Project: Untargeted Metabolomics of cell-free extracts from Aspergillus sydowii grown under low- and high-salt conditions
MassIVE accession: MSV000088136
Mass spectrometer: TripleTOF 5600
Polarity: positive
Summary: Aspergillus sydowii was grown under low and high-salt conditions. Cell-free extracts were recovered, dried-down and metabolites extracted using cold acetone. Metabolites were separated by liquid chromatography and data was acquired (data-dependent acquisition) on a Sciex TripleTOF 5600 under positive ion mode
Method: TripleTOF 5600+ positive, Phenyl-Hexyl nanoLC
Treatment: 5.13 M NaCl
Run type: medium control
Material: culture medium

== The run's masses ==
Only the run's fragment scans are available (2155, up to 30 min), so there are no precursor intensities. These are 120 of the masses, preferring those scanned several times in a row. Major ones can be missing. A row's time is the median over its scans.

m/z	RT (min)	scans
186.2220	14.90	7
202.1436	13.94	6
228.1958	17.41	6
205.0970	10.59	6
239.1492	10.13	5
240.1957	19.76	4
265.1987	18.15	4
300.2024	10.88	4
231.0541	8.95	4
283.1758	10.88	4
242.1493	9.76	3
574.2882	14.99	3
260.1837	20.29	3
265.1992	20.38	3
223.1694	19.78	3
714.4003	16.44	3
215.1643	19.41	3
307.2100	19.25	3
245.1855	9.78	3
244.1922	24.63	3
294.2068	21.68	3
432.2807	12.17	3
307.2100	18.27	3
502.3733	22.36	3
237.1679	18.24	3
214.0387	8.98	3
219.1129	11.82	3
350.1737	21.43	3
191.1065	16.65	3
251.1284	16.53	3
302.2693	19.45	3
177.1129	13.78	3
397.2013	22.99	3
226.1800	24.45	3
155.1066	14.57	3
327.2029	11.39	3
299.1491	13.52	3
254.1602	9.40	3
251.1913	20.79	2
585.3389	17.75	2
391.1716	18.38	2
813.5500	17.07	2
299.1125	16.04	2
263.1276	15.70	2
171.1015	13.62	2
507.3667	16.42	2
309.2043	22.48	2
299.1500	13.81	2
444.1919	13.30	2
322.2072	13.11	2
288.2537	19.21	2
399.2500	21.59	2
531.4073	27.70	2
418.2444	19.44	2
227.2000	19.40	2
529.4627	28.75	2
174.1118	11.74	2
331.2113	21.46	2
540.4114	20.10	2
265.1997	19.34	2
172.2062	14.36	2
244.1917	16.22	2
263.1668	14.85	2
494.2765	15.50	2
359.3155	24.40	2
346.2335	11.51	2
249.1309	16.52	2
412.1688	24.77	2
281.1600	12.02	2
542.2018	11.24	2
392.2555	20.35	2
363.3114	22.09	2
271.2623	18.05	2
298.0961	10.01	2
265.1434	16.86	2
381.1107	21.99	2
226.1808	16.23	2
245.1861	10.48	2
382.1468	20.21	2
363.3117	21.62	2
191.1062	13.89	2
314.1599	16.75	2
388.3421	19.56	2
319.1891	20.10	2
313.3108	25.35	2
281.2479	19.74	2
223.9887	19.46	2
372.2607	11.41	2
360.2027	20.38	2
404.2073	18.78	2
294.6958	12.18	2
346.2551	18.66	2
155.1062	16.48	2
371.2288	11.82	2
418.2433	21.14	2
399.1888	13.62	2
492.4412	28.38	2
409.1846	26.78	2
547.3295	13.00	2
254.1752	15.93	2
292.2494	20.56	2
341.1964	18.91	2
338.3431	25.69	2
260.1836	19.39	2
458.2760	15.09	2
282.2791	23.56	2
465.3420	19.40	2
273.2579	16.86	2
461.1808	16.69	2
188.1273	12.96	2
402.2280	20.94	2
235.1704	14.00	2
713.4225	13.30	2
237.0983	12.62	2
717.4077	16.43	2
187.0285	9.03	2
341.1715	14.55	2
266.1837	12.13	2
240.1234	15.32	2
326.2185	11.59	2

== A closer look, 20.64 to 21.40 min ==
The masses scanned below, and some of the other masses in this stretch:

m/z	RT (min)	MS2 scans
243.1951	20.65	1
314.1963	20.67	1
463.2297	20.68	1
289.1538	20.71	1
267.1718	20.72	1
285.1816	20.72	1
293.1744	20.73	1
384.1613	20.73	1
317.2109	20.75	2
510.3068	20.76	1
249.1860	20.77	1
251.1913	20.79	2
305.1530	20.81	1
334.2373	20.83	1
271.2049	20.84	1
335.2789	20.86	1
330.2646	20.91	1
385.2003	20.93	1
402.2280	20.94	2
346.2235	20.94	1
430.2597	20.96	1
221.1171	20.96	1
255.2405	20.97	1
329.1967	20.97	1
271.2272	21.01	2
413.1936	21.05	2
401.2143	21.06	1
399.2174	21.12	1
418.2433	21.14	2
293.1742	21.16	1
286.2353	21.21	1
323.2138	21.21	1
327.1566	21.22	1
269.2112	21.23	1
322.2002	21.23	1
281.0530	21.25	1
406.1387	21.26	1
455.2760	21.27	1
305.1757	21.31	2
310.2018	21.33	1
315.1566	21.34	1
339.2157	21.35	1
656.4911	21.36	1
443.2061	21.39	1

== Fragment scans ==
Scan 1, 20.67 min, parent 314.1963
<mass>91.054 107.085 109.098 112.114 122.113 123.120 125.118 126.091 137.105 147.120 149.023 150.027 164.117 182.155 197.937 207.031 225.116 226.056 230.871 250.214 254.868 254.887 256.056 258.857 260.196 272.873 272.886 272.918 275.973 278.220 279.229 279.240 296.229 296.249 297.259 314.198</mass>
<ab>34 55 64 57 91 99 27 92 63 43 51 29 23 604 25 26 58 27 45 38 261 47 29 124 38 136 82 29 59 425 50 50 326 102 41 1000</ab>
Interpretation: Losses from the precursor: HCl to 278.220, C5H8O4 to 182.155. No formula scored well. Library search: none.

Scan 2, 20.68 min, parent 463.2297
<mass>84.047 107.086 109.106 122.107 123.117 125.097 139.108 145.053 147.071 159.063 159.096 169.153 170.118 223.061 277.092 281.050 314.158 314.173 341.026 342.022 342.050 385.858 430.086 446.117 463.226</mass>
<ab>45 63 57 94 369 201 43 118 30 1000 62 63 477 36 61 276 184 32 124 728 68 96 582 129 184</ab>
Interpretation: Fragments with one fitting formula: 123.117 C9H15+, 107.086 C8H11+. No formula scored well. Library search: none.

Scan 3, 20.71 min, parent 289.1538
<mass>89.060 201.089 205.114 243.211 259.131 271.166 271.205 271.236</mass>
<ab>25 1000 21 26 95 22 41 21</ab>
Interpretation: Composition C12H27NaO4P+; not identified further. This ion alone may not settle the call. Much of the strong signal is not assigned to this ion.

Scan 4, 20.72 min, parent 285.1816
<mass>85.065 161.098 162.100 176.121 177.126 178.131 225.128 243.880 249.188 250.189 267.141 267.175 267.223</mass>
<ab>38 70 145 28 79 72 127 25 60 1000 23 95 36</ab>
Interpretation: Ion formula probably C12H30O5P+. This ion alone may not settle the call. Much of the strong signal is not assigned to this ion.

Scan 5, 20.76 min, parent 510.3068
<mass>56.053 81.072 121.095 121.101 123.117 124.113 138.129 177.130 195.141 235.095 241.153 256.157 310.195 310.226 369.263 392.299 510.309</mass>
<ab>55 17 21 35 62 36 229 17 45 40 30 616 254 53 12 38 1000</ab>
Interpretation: Fragments with one fitting formula: 138.129 C9H16N+, 124.113 C8H14N+. No formula scored well. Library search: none.

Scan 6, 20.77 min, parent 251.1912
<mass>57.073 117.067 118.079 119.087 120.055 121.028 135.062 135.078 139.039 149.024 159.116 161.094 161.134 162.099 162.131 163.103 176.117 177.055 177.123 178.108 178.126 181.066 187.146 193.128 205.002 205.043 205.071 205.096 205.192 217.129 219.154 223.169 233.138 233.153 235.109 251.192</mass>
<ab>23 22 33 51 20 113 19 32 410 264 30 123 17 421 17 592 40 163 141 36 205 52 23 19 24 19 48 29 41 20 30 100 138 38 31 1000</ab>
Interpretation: Ion formula probably C16H25O2+. What was isolated is the M+2 isotope of that ion.

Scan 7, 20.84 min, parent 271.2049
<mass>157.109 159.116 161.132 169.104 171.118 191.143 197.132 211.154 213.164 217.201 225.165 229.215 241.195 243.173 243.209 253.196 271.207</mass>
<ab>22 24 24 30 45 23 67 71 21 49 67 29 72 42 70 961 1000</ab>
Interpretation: Composition C19H27O+; not identified further. Confidence 0.98.
Structure candidates, most likely first: Dehydroepiandrosterone, CC12CCC3C(CC=C4CC(O)CCC43C)C1CCC2=O as [M+H-H2O]+, p=0.06; CC(C)c1ccc2c(c1)CCC1C3(CCCC21C)CO3 as [M+H]+, p=0.04; none of these, p=0.90
Peaks: 171.118 C13H15+; 197.132 C15H17+; 225.165 C17H21+; 241.195 C18H25+; 253.196 C19H25+; 271.207 C19H27O+ precursor

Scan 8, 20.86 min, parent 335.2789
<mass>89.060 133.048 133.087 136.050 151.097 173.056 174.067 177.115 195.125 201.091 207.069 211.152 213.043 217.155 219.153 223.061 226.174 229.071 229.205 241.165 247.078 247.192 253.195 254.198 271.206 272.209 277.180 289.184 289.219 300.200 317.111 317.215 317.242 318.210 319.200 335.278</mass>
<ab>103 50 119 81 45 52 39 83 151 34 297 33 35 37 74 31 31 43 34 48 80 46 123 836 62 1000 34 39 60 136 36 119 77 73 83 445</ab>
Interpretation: Fragments with one fitting formula: 89.060 C4H9O2+. No formula scored well. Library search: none.

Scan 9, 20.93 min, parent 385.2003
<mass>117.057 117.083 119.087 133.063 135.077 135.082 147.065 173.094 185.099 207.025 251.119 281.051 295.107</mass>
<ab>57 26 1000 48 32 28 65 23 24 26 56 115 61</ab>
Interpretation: Composition C23H29O5+; not identified further. This ion alone may not settle the call. Confidence 0.91.
Peaks: 119.087 C9H11+; 147.065 C6H11O4+

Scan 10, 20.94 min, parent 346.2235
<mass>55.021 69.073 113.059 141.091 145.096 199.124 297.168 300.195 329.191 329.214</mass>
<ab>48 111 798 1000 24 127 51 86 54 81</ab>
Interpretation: C17H32NO6+; most likely C17H28O6 as [M+NH4]+. No structure assigned. Confidence 0.97.
Peaks: 113.059 C6H9O2+; 141.091 C8H13O2+

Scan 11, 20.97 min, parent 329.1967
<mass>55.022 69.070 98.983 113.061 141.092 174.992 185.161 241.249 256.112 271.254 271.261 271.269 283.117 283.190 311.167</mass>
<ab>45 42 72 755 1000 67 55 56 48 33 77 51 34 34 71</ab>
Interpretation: Elutes with scan 10, and together they fit one molecule, C17H28O6, as [M+NH4]+ there and [M+H]+ here. That would make the ion C17H29O6+.
Peaks: 69.070 C5H9+; 113.061 C6H9O2+; 141.092 C8H13O2+

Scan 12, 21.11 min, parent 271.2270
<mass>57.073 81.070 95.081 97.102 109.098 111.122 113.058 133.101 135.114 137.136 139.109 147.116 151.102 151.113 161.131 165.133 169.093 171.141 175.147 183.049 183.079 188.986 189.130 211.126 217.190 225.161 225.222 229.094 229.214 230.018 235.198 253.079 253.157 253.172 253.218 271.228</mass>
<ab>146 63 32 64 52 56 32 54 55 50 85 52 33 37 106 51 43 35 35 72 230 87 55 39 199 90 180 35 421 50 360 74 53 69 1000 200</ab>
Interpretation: C16H31O3+; most likely C16H30O3 as [M+H]+. No structure assigned.

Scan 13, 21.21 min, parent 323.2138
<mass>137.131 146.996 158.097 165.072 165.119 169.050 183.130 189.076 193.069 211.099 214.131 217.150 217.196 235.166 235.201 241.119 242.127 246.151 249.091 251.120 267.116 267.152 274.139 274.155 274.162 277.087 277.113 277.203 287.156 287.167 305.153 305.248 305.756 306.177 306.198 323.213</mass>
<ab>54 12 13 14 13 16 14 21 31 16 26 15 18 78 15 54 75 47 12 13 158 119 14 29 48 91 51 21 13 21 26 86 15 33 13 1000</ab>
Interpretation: Losses from the precursor: C4H8 to 267.152. Fragments with one fitting formula: 158.097 C11H12N+. No formula scored well. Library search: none.

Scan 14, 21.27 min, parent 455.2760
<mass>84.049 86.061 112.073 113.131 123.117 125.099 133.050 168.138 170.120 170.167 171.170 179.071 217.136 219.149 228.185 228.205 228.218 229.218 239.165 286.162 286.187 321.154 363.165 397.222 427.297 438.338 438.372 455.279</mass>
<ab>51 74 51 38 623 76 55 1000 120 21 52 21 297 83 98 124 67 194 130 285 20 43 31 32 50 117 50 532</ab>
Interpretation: Fragments with one fitting formula: 123.117 C9H15+, 86.061 C4H8NO+. No formula scored well. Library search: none.

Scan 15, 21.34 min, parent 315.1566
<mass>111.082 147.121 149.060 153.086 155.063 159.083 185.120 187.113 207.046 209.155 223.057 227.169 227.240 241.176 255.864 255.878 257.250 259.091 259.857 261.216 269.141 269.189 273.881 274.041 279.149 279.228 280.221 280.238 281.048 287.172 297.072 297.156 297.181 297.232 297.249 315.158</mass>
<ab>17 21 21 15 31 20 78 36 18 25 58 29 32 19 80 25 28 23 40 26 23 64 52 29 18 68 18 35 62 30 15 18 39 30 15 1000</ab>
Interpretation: Ion formula probably C17H24NaO4+. This ion alone may not settle the call.

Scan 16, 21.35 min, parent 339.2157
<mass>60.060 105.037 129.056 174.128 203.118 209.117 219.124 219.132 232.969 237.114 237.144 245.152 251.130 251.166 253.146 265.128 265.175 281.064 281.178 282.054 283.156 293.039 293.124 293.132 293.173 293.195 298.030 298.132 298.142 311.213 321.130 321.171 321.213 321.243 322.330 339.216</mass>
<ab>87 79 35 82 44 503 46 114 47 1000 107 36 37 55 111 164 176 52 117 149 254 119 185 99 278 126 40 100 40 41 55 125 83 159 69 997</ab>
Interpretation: Losses from the precursor: C2H6O to 293.173, C4H8 to 283.156. Ranked ion formulas (unconfirmed): C19H31O5+ 0.16. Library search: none.

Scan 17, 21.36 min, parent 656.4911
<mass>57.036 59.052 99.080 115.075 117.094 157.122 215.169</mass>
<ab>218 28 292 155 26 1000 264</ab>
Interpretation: Composition C33H70NO11+; not identified further. Confidence 0.99.
Peaks: 115.075 C6H11O2+; 157.122 C9H17O2+; 215.169 C15H21N+•

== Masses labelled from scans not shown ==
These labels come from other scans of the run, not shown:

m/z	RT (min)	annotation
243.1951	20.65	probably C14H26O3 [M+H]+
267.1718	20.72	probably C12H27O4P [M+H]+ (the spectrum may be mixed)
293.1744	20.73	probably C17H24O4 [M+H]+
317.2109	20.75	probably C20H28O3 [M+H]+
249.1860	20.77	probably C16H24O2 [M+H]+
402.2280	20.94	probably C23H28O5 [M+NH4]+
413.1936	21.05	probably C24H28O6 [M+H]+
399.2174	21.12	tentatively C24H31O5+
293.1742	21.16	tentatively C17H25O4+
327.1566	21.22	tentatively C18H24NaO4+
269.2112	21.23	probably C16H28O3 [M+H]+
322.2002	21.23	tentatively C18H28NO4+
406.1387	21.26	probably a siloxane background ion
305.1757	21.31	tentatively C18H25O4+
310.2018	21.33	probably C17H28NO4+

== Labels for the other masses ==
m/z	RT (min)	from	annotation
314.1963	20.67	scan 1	unlabelled
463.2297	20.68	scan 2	unlabelled
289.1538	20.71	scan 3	probably C12H27NaO4P+ (the spectrum may be mixed)
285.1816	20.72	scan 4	tentatively C12H30O5P+ (the spectrum may be mixed)
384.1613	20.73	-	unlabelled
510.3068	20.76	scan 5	unlabelled
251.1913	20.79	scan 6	perhaps an isotope peak of C16H25O2+
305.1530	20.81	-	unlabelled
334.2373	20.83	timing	probably [M+NH4]+ of the molecule that gives 317.2109 (C20H28O3)
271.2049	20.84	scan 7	C19H27O+
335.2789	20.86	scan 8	unlabelled
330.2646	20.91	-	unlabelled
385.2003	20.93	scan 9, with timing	probably [M+H]+ of the molecule that gives 402.2280 (C23H28O5)
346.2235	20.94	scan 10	probably C17H28O6 [M+NH4]+
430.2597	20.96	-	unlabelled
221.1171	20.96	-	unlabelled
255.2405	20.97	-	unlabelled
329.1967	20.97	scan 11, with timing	probably [M+H]+ of the molecule that gives 346.2235 (C17H28O6)
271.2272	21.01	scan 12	probably C16H30O3 [M+H]+
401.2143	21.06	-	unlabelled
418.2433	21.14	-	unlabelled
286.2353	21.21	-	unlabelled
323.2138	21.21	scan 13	unlabelled
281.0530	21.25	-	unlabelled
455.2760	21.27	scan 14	unlabelled
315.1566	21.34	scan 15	tentatively C17H24NaO4+
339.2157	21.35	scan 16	unlabelled
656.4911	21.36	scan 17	C33H70NO11+
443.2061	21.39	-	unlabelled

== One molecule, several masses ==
- At 20.75 min, 2 masses probably come from one molecule, C20H28O3: 317.2109 [M+H]+ and 334.2373 [M+NH4]+.
- At 20.94 min, 2 masses probably come from one molecule, C23H28O5: 402.2280 [M+NH4]+ and 385.2003 [M+H]+.
- At 20.94 min, 2 masses probably come from one molecule, C17H28O6: 346.2235 [M+NH4]+ and 329.1967 [M+H]+.